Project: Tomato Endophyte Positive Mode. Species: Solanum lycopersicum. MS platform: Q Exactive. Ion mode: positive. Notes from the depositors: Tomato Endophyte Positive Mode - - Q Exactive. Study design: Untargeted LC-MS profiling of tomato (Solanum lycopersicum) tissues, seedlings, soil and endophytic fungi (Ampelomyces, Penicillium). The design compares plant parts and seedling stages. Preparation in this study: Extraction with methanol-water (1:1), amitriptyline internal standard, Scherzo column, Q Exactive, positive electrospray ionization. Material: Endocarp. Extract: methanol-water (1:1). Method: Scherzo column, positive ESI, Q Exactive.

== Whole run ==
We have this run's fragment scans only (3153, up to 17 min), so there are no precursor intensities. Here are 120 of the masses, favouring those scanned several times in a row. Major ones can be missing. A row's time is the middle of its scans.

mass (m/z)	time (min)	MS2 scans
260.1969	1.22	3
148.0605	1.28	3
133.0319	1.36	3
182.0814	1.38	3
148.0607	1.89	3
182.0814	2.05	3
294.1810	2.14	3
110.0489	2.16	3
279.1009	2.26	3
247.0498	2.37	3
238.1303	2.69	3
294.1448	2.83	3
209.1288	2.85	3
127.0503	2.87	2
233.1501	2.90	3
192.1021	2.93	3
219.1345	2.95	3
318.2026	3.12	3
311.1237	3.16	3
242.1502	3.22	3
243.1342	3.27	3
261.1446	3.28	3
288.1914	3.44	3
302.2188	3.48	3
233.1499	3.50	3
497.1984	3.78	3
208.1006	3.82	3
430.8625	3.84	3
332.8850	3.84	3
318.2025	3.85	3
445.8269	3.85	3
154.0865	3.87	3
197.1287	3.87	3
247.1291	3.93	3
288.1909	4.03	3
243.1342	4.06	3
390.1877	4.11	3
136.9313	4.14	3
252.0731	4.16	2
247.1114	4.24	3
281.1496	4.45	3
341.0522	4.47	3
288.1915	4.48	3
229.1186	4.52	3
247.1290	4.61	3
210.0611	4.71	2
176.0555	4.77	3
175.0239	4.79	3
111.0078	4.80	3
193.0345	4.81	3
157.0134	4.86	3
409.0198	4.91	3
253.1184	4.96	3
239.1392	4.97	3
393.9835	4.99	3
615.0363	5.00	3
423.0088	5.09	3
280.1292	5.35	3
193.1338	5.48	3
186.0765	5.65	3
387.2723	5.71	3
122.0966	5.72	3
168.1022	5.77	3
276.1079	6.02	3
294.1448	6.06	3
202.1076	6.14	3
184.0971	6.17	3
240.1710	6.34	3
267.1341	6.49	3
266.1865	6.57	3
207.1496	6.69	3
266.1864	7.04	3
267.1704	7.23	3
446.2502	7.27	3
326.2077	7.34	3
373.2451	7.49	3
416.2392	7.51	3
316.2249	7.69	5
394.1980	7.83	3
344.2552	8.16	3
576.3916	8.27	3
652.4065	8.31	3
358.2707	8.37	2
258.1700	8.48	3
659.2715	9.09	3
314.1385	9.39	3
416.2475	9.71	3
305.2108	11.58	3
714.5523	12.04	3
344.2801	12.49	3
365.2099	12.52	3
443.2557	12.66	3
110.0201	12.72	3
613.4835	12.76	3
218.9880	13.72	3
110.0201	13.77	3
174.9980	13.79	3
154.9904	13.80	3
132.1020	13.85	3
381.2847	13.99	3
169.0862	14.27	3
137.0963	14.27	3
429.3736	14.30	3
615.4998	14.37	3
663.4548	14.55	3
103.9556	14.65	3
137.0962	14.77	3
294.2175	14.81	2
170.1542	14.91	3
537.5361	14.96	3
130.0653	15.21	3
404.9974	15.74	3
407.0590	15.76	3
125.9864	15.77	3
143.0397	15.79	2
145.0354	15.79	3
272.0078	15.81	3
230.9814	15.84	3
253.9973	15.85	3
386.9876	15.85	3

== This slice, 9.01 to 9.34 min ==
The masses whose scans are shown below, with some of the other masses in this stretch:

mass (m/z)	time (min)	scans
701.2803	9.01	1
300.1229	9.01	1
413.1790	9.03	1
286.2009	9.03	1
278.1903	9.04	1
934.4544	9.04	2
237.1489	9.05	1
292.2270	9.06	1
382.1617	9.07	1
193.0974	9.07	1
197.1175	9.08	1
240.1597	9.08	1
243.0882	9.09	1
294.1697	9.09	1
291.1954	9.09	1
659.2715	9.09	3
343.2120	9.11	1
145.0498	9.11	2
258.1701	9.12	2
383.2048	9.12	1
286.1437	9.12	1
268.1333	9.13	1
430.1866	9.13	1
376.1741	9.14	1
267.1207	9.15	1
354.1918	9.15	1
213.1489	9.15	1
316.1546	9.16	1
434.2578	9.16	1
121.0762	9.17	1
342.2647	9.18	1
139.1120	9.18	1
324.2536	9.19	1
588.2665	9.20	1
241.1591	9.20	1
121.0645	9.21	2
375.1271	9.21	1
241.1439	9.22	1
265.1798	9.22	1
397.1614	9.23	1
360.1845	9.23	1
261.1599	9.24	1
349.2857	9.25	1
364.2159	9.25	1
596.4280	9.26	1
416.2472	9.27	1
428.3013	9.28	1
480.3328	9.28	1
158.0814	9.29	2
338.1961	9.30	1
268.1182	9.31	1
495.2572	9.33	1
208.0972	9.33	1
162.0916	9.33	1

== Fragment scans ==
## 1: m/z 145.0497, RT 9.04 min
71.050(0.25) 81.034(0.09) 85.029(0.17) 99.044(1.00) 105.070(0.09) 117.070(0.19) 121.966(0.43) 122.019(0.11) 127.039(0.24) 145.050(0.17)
Composition C6H9O4+; not identified further. This scan alone may not settle the call.
Peak formulas, by exact mass:
- m/z 71.050 C4H7O+ loss of C2H2O3
- m/z 81.034 C5H5O+ loss of CH2O2 + H2O
- m/z 85.029 C4H5O2+ loss of C2H4O2
- m/z 99.044 C5H7O2+ loss of CH2O2
- m/z 127.039 C6H7O3+ loss of H2O
- m/z 145.050 precursor

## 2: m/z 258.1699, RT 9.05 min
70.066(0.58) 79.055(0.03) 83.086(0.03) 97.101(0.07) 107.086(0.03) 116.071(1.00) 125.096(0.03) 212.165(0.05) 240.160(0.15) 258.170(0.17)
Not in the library, but it fragments like 3-hydroxyundecanoyl proline (CCCCCCCCC(O)CC(=O)N1CCCC1C(=O)O) offset by -42.0470 = -C3H6. Formula C13H23NO4, [M+H]+. Likely change: C3H6 fewer (shorter chain).
Peak formulas, by exact mass:
- m/z 70.066 C4H8N+ loss of C9H16O4
- m/z 79.055 C6H7+ loss of C7H17NO4
- m/z 83.086 C6H11+ loss of C7H13NO4
- m/z 97.101 C7H13+ loss of C6H11NO4
- m/z 107.086 C8H11+ loss of C5H13NO4
- m/z 116.071 C5H10NO2+ loss of C8H14O2
- m/z 125.096 C8H13O+ loss of C5H11NO3
- m/z 212.165 C12H22NO2+ loss of CH2O2
- m/z 240.160 C13H22NO3+ loss of H2O
- m/z 258.170 precursor

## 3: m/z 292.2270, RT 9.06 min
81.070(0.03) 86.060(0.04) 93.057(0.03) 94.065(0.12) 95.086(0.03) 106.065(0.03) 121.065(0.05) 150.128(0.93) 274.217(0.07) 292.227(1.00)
Ion formula probably C18H30NO2+.
Peak formulas, by exact mass:
- m/z 86.060 C4H8NO+
- m/z 94.065 C6H8N+ loss of C12H22O2
- m/z 121.065 C8H9O+ loss of C10H21NO
- m/z 150.128 C10H16N+ loss of C8H14O2
- m/z 274.217 C18H28NO+ loss of H2O
- m/z 292.227 precursor

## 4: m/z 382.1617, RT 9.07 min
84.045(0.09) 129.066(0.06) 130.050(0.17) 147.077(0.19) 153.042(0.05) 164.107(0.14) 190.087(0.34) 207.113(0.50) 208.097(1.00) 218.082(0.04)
Ion C17H24N3O7+, likely [M+H]+ of C17H23N3O7; structure open. Class: Carboxylic acids and derivatives.
Peak formulas, by exact mass:
- m/z 84.045 C4H6NO+
- m/z 129.066 C5H9N2O2+
- m/z 130.050 C5H8NO3+
- m/z 147.077 C5H11N2O3+
- m/z 164.107 C10H14NO+
- m/z 190.087 C11H12NO2+ loss of C6H12N2O5
- m/z 207.113 C11H15N2O2+ loss of C6H9NO5
- m/z 208.097 C11H14NO3+ loss of C6H10N2O4
- m/z 218.082 C12H12NO3+ loss of C5H12N2O4

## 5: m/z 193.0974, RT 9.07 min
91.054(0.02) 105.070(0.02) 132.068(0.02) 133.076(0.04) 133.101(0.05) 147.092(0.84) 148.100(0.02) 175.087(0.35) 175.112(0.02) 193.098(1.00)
Composition C10H13N2O2+; not identified further.
Peak formulas, by exact mass:
- m/z 133.076 C8H9N2+ loss of C2H4O2
- m/z 147.092 C9H11N2+ loss of CH2O2
- m/z 175.087 C10H11N2O+ loss of H2O
- m/z 193.098 precursor

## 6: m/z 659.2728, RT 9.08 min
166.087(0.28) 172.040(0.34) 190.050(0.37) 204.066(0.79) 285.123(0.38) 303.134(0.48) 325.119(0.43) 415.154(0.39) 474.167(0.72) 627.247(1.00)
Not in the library, but it fragments like Ep-PxB-6 (C=CC1=C(C)C(=Cc2[nH]c(C3c4[nH]c(Cc5[nH]c(C=O)c(C)c5CCO)c(C)c4C(=O)C3C(=O)OC)c(CCC(=O)O)c2C)NC1=O) offset by +15.9949 = +O. Formula C35H38N4O9, [M+H]+. Suggests an extra oxygen (hydroxylated or oxidized form). The link is tentative.
Peak formulas, by exact mass:
- m/z 166.087 C9H12NO2+
- m/z 172.040 C10H6NO2+
- m/z 190.050 C10H8NO3+
- m/z 204.066 C11H10NO3+
- m/z 285.123 C16H17N2O3+
- m/z 303.134 C16H19N2O4+
- m/z 325.119 C18H17N2O4+
- m/z 415.154 C26H23O5+
- m/z 474.167 C26H24N3O6+ loss of C9H15NO3
- m/z 627.247 C34H35N4O8+ loss of CH4O

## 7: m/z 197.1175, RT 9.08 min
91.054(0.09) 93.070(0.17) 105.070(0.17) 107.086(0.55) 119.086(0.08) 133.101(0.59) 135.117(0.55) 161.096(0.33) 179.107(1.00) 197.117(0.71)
Neutral formula C11H16O3 ([M+H]+); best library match Loliolide, SMILES C1C(O)CC2(C)OC(=O)C=C2C1(C)C. Compound class: Organoheterocyclic compounds / Benzofurans.
Peak formulas, by exact mass:
- m/z 91.054 C7H7+ loss of C4H10O3
- m/z 93.070 C7H9+ loss of C4H8O3
- m/z 105.070 C8H9+ loss of C3H8O3
- m/z 107.086 C8H11+ loss of C3H6O3
- m/z 119.086 C9H11+ loss of C2H6O3
- m/z 133.101 C10H13+ loss of CH2O2 + H2O
- m/z 135.117 C10H15+ loss of CH2O3
- m/z 161.096 C11H13O+ loss of 2 H2O
- m/z 179.107 C11H15O2+ loss of H2O
- m/z 197.117 precursor

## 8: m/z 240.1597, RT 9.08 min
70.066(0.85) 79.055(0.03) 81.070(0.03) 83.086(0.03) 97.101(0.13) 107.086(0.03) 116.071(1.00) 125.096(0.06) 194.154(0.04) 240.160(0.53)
Appears at about the same time as scan 2, and the two masses fit one molecule, C13H23NO4, as [M+H]+ there and [M+H-H2O]+ here. The ion is then C13H22NO3+.
Peak formulas, by exact mass:
- m/z 70.066 C4H8N+ loss of C9H14O3
- m/z 79.055 C6H7+ loss of C7H15NO3
- m/z 81.070 C6H9+ loss of C7H13NO3
- m/z 83.086 C6H11+ loss of C7H11NO3
- m/z 97.101 C7H13+ loss of C6H9NO3
- m/z 107.086 C8H11+ loss of C5H11NO3
- m/z 116.071 C5H10NO2+ loss of C8H12O
- m/z 125.096 C8H13O+ loss of C5H9NO2
- m/z 194.154 C12H20NO+ loss of CH2O2
- m/z 240.160 precursor

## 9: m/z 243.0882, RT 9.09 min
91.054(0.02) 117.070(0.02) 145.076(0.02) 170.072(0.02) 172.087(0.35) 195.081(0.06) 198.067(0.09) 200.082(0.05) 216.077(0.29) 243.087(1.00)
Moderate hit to lumichrome, Cc1cc2nc3nc(O)nc(O)c3nc2cc1C; C12H10N4O2 as [M+H]+. The formula is firmer than the structure. Compound class: Pteridines and derivatives.
Peak formulas, by exact mass:
- m/z 145.076 C9H9N2+ loss of C3H2N2O2
- m/z 170.072 C10H8N3+ loss of C2H3NO2
- m/z 172.087 C10H10N3+ loss of C2HNO2
- m/z 198.067 C11H8N3O+ loss of CH3NO
- m/z 200.082 C11H10N3O+ loss of HNCO
- m/z 216.077 C11H10N3O2+ loss of HCN
- m/z 243.087 precursor

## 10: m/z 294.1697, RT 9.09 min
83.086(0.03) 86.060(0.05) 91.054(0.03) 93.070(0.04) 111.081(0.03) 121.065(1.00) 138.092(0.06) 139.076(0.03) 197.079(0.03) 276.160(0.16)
Composition C16H24NO4+; not identified further.
Peak formulas, by exact mass:
- m/z 86.060 C4H8NO+
- m/z 93.070 C7H9+
- m/z 121.065 C8H9O+ loss of C8H15NO3
- m/z 138.092 C8H12NO+ loss of C8H12O3
- m/z 276.160 C16H22NO3+ loss of H2O

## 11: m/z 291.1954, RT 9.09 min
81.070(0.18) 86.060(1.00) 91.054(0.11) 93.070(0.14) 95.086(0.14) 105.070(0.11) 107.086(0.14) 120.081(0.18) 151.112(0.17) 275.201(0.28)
Small ions: 151.112 C10H15O+, 107.086 C8H11+, 105.070 C8H9+, 95.086 C7H11+, 93.070 C7H9+, 91.054 C7H7+, 86.060 C4H8NO+, 81.070 C6H9+.

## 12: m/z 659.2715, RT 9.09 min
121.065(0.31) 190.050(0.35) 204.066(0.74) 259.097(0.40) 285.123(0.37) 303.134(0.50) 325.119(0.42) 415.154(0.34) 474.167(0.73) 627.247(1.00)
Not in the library, but it fragments like Ep-PxB-6 (C=CC1=C(C)C(=Cc2[nH]c(C3c4[nH]c(Cc5[nH]c(C=O)c(C)c5CCO)c(C)c4C(=O)C3C(=O)OC)c(CCC(=O)O)c2C)NC1=O) offset by +15.9949 = +O. That gives C35H38N4O9 ([M+H]+). The link is tentative.
Peak formulas, by exact mass:
- m/z 190.050 C10H8NO3+
- m/z 204.066 C11H10NO3+
- m/z 285.123 C16H17N2O3+
- m/z 303.134 C16H19N2O4+
- m/z 325.119 C18H17N2O4+
- m/z 415.154 C26H23O5+
- m/z 474.167 C26H24N3O6+ loss of C9H15NO3
- m/z 627.247 C34H35N4O8+ loss of CH4O

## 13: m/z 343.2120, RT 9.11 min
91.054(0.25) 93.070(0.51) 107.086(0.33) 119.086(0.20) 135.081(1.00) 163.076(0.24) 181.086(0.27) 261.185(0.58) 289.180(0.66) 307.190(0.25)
Ion C18H31O6+, likely [M+H]+ of C18H30O6; structure open.
Peak formulas, by exact mass:
- m/z 91.054 C7H7+
- m/z 93.070 C7H9+
- m/z 107.086 C8H11+
- m/z 119.086 C9H11+
- m/z 135.081 C9H11O+
- m/z 163.076 C10H11O2+
- m/z 181.086 C10H13O3+ loss of C8H18O3
- m/z 261.185 C17H25O2+
- m/z 289.180 C18H25O3+ loss of 3 H2O
- m/z 307.190 C18H27O4+ loss of 2 H2O

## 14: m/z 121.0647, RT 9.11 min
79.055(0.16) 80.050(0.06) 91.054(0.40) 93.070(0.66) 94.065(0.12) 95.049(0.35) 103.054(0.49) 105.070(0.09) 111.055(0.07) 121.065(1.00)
Composition C8H9O+; not identified further. Class: Benzene and substituted derivatives.
Peak formulas, by exact mass:
- m/z 79.055 C6H7+ loss of C2H2O
- m/z 91.054 C7H7+ loss of CH2O
- m/z 93.070 C7H9+ loss of CO
- m/z 95.049 C6H7O+ loss of C2H2
- m/z 103.054 C8H7+ loss of H2O
- m/z 121.065 precursor

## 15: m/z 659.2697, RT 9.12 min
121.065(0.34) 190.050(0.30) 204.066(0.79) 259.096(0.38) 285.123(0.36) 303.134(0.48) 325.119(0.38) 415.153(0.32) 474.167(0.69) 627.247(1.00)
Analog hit: Ep-PxB-6 | C=CC1=C(C)C(=Cc2[nH]c(C3c4[nH]c(Cc5[nH]c(C=O)c(C)c5CCO)c(C)c4C(=O)C3C(=O)OC)c(CCC(=O)O)c2C)NC1=O | [M+H]+ | delta +15.9949 | +O. Ion C35H39N4O9+, neutral C35H38N4O9. The scaffold is a hypothesis.
Peak formulas, by exact mass:
- m/z 190.050 C10H8NO3+
- m/z 204.066 C11H10NO3+
- m/z 285.123 C16H17N2O3+
- m/z 303.134 C16H19N2O4+
- m/z 325.119 C18H17N2O4+
- m/z 474.167 C26H24N3O6+ loss of C9H15NO3
- m/z 627.247 C34H35N4O8+ loss of CH4O

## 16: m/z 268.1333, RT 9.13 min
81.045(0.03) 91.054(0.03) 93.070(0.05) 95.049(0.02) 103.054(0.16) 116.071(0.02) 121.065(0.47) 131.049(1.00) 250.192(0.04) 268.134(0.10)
Composition C17H18NO2+; not identified further. Class: Cinnamic acids and derivatives.
Peak formulas, by exact mass:
- m/z 93.070 C7H9+ loss of C10H9NO2
- m/z 103.054 C8H7+ loss of C9H11NO2
- m/z 121.065 C8H9O+ loss of C9H9NO
- m/z 131.049 C9H7O+ loss of C8H11NO
- m/z 268.134 precursor

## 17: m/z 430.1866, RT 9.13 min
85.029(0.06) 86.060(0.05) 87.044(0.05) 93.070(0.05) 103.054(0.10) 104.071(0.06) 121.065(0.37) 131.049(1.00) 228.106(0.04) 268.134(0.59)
Ion C23H28NO7+, likely [M+H]+ of C23H27NO7; structure open. Class: Organooxygen compounds.
Peak formulas, by exact mass:
- m/z 85.029 C4H5O2+
- m/z 86.060 C4H8NO+
- m/z 87.044 C4H7O2+
- m/z 93.070 C7H9+
- m/z 103.054 C8H7+
- m/z 104.071 C4H10NO2+
- m/z 121.065 C8H9O+
- m/z 131.049 C9H7O+
- m/z 268.134 C17H18NO2+ loss of C6H10O5
Ranked candidates for C23H27NO7 [M+H]+:
- O=C(C=Cc1ccccc1)NCCc1ccc(OC2OC(CO)C(O)C(O)C2O)cc1 (in silico), p=19%
- something else, p=81%

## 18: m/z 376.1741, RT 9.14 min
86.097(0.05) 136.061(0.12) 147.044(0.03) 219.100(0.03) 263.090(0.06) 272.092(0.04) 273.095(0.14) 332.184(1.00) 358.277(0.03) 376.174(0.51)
Tentatively CCC(C)C(NC(=O)CC1CCC(=O)C1CC=CCC(=O)O)C(=O)O or a related isomer (C18H27NO6, [M+Na]+). This ion alone may not settle the call.
Peak formulas, by exact mass:
- m/z 86.097 C5H12N+
- m/z 136.061 C4H10NO4+
- m/z 263.090 C12H16NaO5+ loss of C6H11NO
- m/z 332.184 C17H27NNaO4+ loss of CO2
- m/z 376.174 precursor

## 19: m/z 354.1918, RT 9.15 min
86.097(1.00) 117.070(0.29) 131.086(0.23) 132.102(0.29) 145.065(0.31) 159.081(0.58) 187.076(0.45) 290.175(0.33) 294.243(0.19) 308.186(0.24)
Appears at about the same time as scan 18, and together they fit one molecule, C18H27NO6, as [M+Na]+ there and [M+H]+ here. Tentatively CCC(C)C(NC(=O)CC1CCC(=O)C1CC=CCC(=O)O)C(=O)O or a related isomer (C18H27NO6, [M+H]+). Class: Carboxylic acids and derivatives.
Peak formulas, by exact mass:
- m/z 86.097 C5H12N+
- m/z 117.070 C9H9+
- m/z 131.086 C10H11+
- m/z 132.102 C6H14NO2+
- m/z 145.065 C10H9O+
- m/z 159.081 C11H11O+ loss of C7H17NO5
- m/z 187.076 C12H11O2+
- m/z 290.175 C17H24NO3+ loss of CH2O2 + H2O
- m/z 308.186 C17H26NO4+ loss of CH2O2
Ranked candidates for C18H27NO6 [M+H]+:
- CCC(C)C(NC(=O)CC1CCC(=O)C1CC=CCC(=O)O)C(=O)O, p=20%
- something else, p=80%

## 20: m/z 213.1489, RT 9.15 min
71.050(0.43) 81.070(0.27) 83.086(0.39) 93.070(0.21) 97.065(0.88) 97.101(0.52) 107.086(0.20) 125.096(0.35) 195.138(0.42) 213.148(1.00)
Composition C12H21O3+; not identified further.
Peak formulas, by exact mass:
- m/z 71.050 C4H7O+ loss of C8H14O2
- m/z 81.070 C6H9+ loss of C6H12O3
- m/z 83.086 C6H11+ loss of C6H10O3
- m/z 93.070 C7H9+ loss of C5H12O3
- m/z 97.065 C6H9O+ loss of C6H12O2
- m/z 97.101 C7H13+ loss of C5H8O3
- m/z 107.086 C8H11+ loss of C4H10O3
- m/z 125.096 C8H13O+ loss of C4H8O2
- m/z 195.138 C12H19O2+ loss of H2O
- m/z 213.148 precursor

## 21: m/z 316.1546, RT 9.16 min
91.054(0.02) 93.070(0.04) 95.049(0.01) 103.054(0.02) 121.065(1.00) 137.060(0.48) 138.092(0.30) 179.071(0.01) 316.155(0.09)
Ion C18H22NO4+, likely [M+H]+ of C18H21NO4; structure open. Class: Phenols.
Peak formulas, by exact mass:
- m/z 121.065 C8H9O+ loss of C10H13NO3
- m/z 137.060 C8H9O2+ loss of C10H13NO2
- m/z 138.092 C8H12NO+ loss of C10H10O3
- m/z 316.155 precursor
Ranked candidates for C18H21NO4 [M+H]+:
- n-dihydroferuloyltyramine, COc1cc(CCC(=O)NCCc2ccc(O)cc2)ccc1O, p=46%
- something else, p=54%

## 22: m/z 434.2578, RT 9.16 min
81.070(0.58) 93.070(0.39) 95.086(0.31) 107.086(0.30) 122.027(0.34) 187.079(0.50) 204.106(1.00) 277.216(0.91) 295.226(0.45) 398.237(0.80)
Ion C21H40NO6S+, likely [M+H]+ of C21H39NO6S; structure open.
Peak formulas, by exact mass:
- m/z 81.070 C6H9+
- m/z 93.070 C7H9+
- m/z 95.086 C7H11+
- m/z 107.086 C8H11+
- m/z 122.027 C3H8NO2S+
- m/z 187.079 C9H15O2S+
- m/z 204.106 C9H18NO2S+
- m/z 277.216 C18H29O2+
- m/z 295.226 C18H31O3+ loss of C3H9NO3S
- m/z 398.237 C21H36NO4S+ loss of 2 H2O

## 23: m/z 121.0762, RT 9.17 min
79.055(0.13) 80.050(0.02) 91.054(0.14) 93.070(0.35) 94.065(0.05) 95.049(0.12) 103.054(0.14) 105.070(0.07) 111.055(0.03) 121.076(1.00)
Ion C7H9N2+, likely [M+H]+ of C7H8N2; structure open.

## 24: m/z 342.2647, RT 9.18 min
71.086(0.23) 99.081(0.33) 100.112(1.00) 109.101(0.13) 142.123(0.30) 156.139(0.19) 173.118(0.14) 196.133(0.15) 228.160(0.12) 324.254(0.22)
Composition C19H36NO4+; not identified further.
Peak formulas, by exact mass:
- m/z 71.086 C5H11+
- m/z 99.081 C6H11O+
- m/z 100.112 C6H14N+
- m/z 109.101 C8H13+
- m/z 142.123 C8H16NO+
- m/z 156.139 C9H18NO+ loss of C10H18O3
- m/z 173.118 C9H17O3+ loss of C10H19NO
- m/z 196.133 C11H18NO2+ loss of C8H18O2
- m/z 228.160 C12H22NO3+ loss of C7H14O
- m/z 324.254 C19H34NO3+ loss of H2O

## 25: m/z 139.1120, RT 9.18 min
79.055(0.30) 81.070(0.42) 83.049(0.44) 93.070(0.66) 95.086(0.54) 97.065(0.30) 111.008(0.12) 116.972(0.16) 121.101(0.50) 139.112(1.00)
Composition C9H15O+; not identified further.
Peak formulas, by exact mass:
- m/z 79.055 C6H7+ loss of C3H8O
- m/z 81.070 C6H9+ loss of C3H6O
- m/z 83.049 C5H7O+ loss of C4H8
- m/z 93.070 C7H9+ loss of C2H6O
- m/z 95.086 C7H11+ loss of C2H4O
- m/z 97.065 C6H9O+ loss of C3H6
- m/z 121.101 C9H13+ loss of H2O
- m/z 139.112 precursor

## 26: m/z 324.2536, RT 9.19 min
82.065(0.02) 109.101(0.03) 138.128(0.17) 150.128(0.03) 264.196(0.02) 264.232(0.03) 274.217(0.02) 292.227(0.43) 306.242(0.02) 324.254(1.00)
Composition C19H34NO3+; not identified further.
Peak formulas, by exact mass:
- m/z 109.101 C8H13+
- m/z 138.128 C9H16N+ loss of C10H18O3
- m/z 150.128 C10H16N+ loss of C9H18O3
- m/z 264.232 C17H30NO+ loss of C2H4O2
- m/z 274.217 C18H28NO+
- m/z 292.227 C18H30NO2+ loss of CH4O
- m/z 306.242 C19H32NO2+ loss of H2O
- m/z 324.254 precursor

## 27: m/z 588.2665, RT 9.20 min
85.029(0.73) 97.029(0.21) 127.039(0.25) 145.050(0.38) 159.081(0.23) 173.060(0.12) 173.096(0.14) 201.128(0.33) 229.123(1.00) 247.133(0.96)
Ion C27H42NO13+, likely [M+NH4]+ of C27H38O13; structure open.
Peak formulas, by exact mass:
- m/z 85.029 C4H5O2+
- m/z 97.029 C5H5O2+
- m/z 127.039 C6H7O3+
- m/z 145.050 C6H9O4+
- m/z 159.081 C11H11O+
- m/z 173.060 C11H9O2+
- m/z 173.096 C12H13O+
- m/z 201.128 C14H17O+
- m/z 229.123 C15H17O2+
- m/z 247.133 C15H19O3+

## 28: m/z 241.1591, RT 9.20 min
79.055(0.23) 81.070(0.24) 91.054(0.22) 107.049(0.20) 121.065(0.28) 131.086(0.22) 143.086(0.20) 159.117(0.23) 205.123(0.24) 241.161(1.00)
Small ions: 159.117 C12H15+, 143.086 C11H11+, 131.086 C10H11+, 121.065 C8H9O+, 107.049 C7H7O+, 91.054 C7H7+, 81.070 C6H9+, 79.055 C6H7+.

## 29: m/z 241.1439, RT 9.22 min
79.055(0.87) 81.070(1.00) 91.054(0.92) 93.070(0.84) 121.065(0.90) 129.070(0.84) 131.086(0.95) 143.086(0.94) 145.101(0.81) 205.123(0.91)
Ion formula probably C13H21O4+.
Peak formulas, by exact mass:
- m/z 79.055 C6H7+ loss of C7H14O4
- m/z 81.070 C6H9+ loss of C7H12O4
- m/z 91.054 C7H7+ loss of C6H14O4
- m/z 93.070 C7H9+ loss of C6H12O4
- m/z 121.065 C8H9O+ loss of C5H12O3
- m/z 129.070 C10H9+
- m/z 131.086 C10H11+
- m/z 143.086 C11H11+
- m/z 145.101 C11H13+
- m/z 205.123 C13H17O2+ loss of 2 H2O

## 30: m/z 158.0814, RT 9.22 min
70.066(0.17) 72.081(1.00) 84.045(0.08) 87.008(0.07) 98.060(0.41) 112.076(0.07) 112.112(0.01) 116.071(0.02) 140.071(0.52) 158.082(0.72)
Composition C7H12NO3+; not identified further. Possibly formed in the source.
Peak formulas, by exact mass:
- m/z 70.066 C4H8N+ loss of C3H4O3
- m/z 72.081 C4H10N+ loss of C3H2O3
- m/z 84.045 C4H6NO+ loss of C3H6O2
- m/z 87.008 C3H3O3+ loss of C4H9N
- m/z 98.060 C5H8NO+ loss of C2H4O2
- m/z 112.076 C6H10NO+ loss of CH2O2
- m/z 140.071 C7H10NO2+ loss of H2O
- m/z 158.082 precursor

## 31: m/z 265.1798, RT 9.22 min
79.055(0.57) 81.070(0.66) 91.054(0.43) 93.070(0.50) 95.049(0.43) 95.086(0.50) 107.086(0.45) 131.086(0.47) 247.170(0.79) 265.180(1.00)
Mass differences fit H2O to 247.170. Small ions: 131.086 C10H11+, 107.086 C8H11+, 95.086 C7H11+, 95.049 C6H7O+, 93.070 C7H9+, 91.054 C7H7+, 81.070 C6H9+, 79.055 C6H7+.

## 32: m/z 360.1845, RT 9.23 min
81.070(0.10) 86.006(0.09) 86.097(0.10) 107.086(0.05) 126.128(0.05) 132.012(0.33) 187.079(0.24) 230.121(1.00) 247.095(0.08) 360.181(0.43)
Ion formula probably C17H30NO5S+.
Peak formulas, by exact mass:
- m/z 81.070 C6H9+
- m/z 86.006 C3H4NS+
- m/z 86.097 C5H12N+
- m/z 107.086 C8H11+
- m/z 126.128 C8H16N+
- m/z 132.012 C4H6NO2S+
- m/z 187.079 C9H15O2S+ loss of C8H15NO3
- m/z 230.121 C11H20NO2S+ loss of C6H10O3
- m/z 360.181 precursor

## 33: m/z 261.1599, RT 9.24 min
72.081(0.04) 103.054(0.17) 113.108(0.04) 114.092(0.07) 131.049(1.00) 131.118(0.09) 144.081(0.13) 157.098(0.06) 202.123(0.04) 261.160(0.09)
Composition C15H21N2O2+; not identified further. Class: Cinnamic acids and derivatives.
Peak formulas, by exact mass:
- m/z 103.054 C8H7+ loss of C7H14N2O2
- m/z 114.092 C6H12NO+ loss of C9H9NO
- m/z 131.049 C9H7O+ loss of C6H14N2O
- m/z 131.118 C6H15N2O+ loss of C9H6O
- m/z 144.081 C10H10N+ loss of C5H11NO2
- m/z 157.098 C7H13N2O2+ loss of C8H8
- m/z 261.160 precursor

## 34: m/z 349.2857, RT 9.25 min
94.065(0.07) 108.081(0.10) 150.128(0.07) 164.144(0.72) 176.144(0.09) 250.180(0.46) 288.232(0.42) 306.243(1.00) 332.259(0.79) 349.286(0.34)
Composition C21H37N2O2+; not identified further.
Peak formulas, by exact mass:
- m/z 94.065 C6H8N+
- m/z 108.081 C7H10N+
- m/z 150.128 C10H16N+ loss of C11H21NO2
- m/z 164.144 C11H18N+ loss of C10H19NO2
- m/z 176.144 C12H18N+ loss of C9H19NO2
- m/z 250.180 C15H24NO2+ loss of C6H13N
- m/z 288.232 C19H30NO+ loss of C2H7NO
- m/z 306.243 C19H32NO2+ loss of C2H5N
- m/z 332.259 C21H34NO2+ loss of NH3
- m/z 349.286 precursor

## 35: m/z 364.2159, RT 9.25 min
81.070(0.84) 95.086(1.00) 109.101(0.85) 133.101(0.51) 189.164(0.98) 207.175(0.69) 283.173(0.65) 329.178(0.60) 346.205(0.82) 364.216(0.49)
Ion C17H34NO5S+, likely [M+H]+ of C17H33NO5S; structure open. Class: Carboxylic acids and derivatives.
Peak formulas, by exact mass:
- m/z 81.070 C6H9+
- m/z 95.086 C7H11+
- m/z 109.101 C8H13+
- m/z 133.101 C10H13+
- m/z 189.164 C14H21+
- m/z 207.175 C14H23O+
- m/z 283.173 C16H27O2S+
- m/z 329.178 C17H29O4S+ loss of H2O + NH3
- m/z 346.205 C17H32NO4S+ loss of H2O
- m/z 364.216 precursor

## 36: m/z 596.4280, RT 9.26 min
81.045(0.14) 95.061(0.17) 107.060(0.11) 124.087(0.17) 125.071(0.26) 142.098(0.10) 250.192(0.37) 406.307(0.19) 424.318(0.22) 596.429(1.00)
Ion formula probably C32H58N3O7+.
Peak formulas, by exact mass:
- m/z 81.045 C4H5N2+
- m/z 95.061 C5H7N2+
- m/z 107.060 C6H7N2+
- m/z 124.087 C6H10N3+
- m/z 125.071 C6H9N2O+
- m/z 142.098 C6H12N3O+
- m/z 250.192 C14H24N3O+
- m/z 406.307 C23H40N3O3+ loss of C9H18O4
- m/z 424.318 C23H42N3O4+ loss of C9H16O3
- m/z 596.429 precursor

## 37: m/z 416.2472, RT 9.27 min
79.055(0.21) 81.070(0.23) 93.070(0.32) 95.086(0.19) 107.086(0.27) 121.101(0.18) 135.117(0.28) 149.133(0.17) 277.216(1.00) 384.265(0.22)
Ion C21H38NO5S+, likely [M+H]+ of C21H37NO5S; structure open.
Peak formulas, by exact mass:
- m/z 79.055 C6H7+
- m/z 81.070 C6H9+
- m/z 93.070 C7H9+
- m/z 95.086 C7H11+
- m/z 107.086 C8H11+
- m/z 121.101 C9H13+
- m/z 135.117 C10H15+
- m/z 149.133 C11H17+
- m/z 277.216 C18H29O2+ loss of C3H9NO3S

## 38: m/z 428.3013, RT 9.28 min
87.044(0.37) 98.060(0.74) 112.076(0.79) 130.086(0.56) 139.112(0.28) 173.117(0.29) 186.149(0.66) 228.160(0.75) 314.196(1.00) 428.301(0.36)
Ion formula probably C23H42NO6+.
Peak formulas, by exact mass:
- m/z 87.044 C4H7O2+
- m/z 98.060 C5H8NO+
- m/z 112.076 C6H10NO+
- m/z 130.086 C6H12NO2+
- m/z 139.112 C9H15O+
- m/z 173.117 C9H17O3+
- m/z 186.149 C10H20NO2+
- m/z 228.160 C12H22NO3+
- m/z 314.196 C16H28NO5+ loss of C7H14O
- m/z 428.301 precursor

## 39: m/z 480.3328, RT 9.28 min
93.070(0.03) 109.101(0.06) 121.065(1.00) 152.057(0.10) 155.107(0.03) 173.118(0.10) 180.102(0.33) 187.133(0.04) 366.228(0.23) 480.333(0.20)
Composition C27H46NO6+; not identified further.
Peak formulas, by exact mass:
- m/z 109.101 C8H13+
- m/z 121.065 C8H9O+
- m/z 173.118 C9H17O3+
- m/z 180.102 C10H14NO2+
- m/z 187.133 C10H19O3+
- m/z 366.228 C20H32NO5+ loss of C7H14O
- m/z 480.333 precursor

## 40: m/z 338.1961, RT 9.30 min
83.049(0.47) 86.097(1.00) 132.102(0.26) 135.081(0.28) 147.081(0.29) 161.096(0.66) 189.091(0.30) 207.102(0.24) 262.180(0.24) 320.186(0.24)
Composition C18H28NO5+; not identified further. Class: Carboxylic acids and derivatives.
Peak formulas, by exact mass:
- m/z 83.049 C5H7O+
- m/z 86.097 C5H12N+
- m/z 132.102 C6H14NO2+
- m/z 135.081 C9H11O+
- m/z 147.081 C10H11O+ loss of C8H17NO4
- m/z 161.096 C11H13O+ loss of C7H15NO4
- m/z 189.091 C12H13O2+ loss of C6H15NO3
- m/z 207.102 C12H15O3+ loss of C6H13NO2
- m/z 262.180 C16H24NO2+ loss of C2H4O3
- m/z 320.186 C18H26NO4+ loss of H2O
Ranked candidates for C18H27NO5 [M+H]+:
- CCC(C)C(NC(=O)CC1CCC(=O)C1CC=CCC=O)C(=O)O, p=11%
- something else, p=89%

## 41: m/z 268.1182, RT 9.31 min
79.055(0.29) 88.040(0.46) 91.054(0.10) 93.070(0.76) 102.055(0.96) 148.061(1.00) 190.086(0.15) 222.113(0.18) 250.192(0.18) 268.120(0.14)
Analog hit: N-Phenylacetylglutamic acid | O=C(O)CCC(NC(=O)Cc1ccccc1)C(=O)O | [M+H]+ | delta +2.0157 | +H2. Formula C13H17NO5, [M+H]+. The link is tentative.
Peak formulas, by exact mass:
- m/z 88.040 C3H6NO2+ loss of C10H12O3
- m/z 91.054 C7H7+ loss of C6H11NO5
- m/z 93.070 C7H9+ loss of C6H9NO5
- m/z 102.055 C4H8NO2+ loss of C9H10O3
- m/z 148.061 C5H10NO4+ loss of C8H8O
- m/z 222.113 C12H16NO3+ loss of CH2O2
- m/z 268.120 precursor

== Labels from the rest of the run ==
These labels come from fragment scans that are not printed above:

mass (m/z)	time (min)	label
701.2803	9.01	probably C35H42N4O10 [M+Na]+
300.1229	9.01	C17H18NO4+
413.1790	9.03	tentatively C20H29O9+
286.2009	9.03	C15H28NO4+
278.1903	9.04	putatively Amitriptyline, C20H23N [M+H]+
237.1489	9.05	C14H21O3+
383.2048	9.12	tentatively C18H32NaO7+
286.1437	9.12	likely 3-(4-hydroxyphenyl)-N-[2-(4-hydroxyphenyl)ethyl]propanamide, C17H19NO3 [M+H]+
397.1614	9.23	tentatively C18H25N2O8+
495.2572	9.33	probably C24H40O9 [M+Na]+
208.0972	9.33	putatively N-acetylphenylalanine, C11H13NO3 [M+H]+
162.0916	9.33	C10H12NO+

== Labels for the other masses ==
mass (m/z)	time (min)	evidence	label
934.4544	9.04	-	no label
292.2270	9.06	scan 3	tentatively C18H30NO2+
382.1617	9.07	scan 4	probably C17H23N3O7 [M+H]+
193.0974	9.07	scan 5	C10H13N2O2+
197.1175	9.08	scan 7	putatively Loliolide, C11H16O3 [M+H]+
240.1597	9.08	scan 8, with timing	probably [M+H-H2O]+ of the molecule that gives 258.1701 (C13H23NO4)
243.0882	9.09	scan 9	tentatively lumichrome or an isomer, C12H10N4O2 [M+H]+
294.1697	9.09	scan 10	C16H24NO4+
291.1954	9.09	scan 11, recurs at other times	no label (perhaps background, or a peak's tail)
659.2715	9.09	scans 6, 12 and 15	probably C35H38N4O9 [M+H]+
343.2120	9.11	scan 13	probably C18H30O6 [M+H]+
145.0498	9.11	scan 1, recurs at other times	probably C6H9O4+ (perhaps background, or a peak's tail)
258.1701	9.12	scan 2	probably C13H23NO4 [M+H]+
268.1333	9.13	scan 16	C17H18NO2+
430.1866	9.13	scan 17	probably C23H27NO7 [M+H]+
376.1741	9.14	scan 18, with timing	probably [M+Na]+ of the molecule that gives 354.1918 (tentatively CCC(C)C(NC(=O)CC1CCC(=O)C1CC=CCC(=O)O)C(=O)O or an isomer)
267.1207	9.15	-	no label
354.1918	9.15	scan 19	tentatively CCC(C)C(NC(=O)CC1CCC(=O)C1CC=CCC(=O)O)C(=O)O or an isomer, C18H27NO6 [M+H]+
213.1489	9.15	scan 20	C12H21O3+
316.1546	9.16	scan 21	probably C18H21NO4 [M+H]+
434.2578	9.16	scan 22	probably C21H39NO6S [M+H]+
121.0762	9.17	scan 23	probably C7H8N2 [M+H]+
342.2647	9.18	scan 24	C19H36NO4+
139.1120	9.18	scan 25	C9H15O+
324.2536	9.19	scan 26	C19H34NO3+
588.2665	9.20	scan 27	probably C27H38O13 [M+NH4]+
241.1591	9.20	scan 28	no label
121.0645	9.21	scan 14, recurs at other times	C8H9O+ (perhaps background, or a peak's tail)
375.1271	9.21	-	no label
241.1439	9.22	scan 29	tentatively C13H21O4+
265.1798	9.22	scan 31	no label
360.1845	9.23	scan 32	tentatively C17H30NO5S+
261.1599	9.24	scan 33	C15H21N2O2+
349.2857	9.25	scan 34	C21H37N2O2+
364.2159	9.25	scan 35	probably C17H33NO5S [M+H]+
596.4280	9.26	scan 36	tentatively C32H58N3O7+
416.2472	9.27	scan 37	probably C21H37NO5S [M+H]+
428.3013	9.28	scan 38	tentatively C23H42NO6+
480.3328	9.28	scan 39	C27H46NO6+
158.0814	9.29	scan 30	C7H12NO3+
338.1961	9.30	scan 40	C18H28NO5+
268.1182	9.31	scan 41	probably C13H17NO5 [M+H]+

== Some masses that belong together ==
- At 9.12 min, 2 masses probably come from one molecule, C13H23NO4: 258.1701 [M+H]+ and 240.1597 [M+H-H2O]+.
- At 9.15 min, 2 masses probably come from one molecule, tentatively CCC(C)C(NC(=O)CC1CCC(=O)C1CC=CCC(=O)O)C(=O)O or an isomer (C18H27NO6): 354.1918 [M+H]+ and 376.1741 [M+Na]+.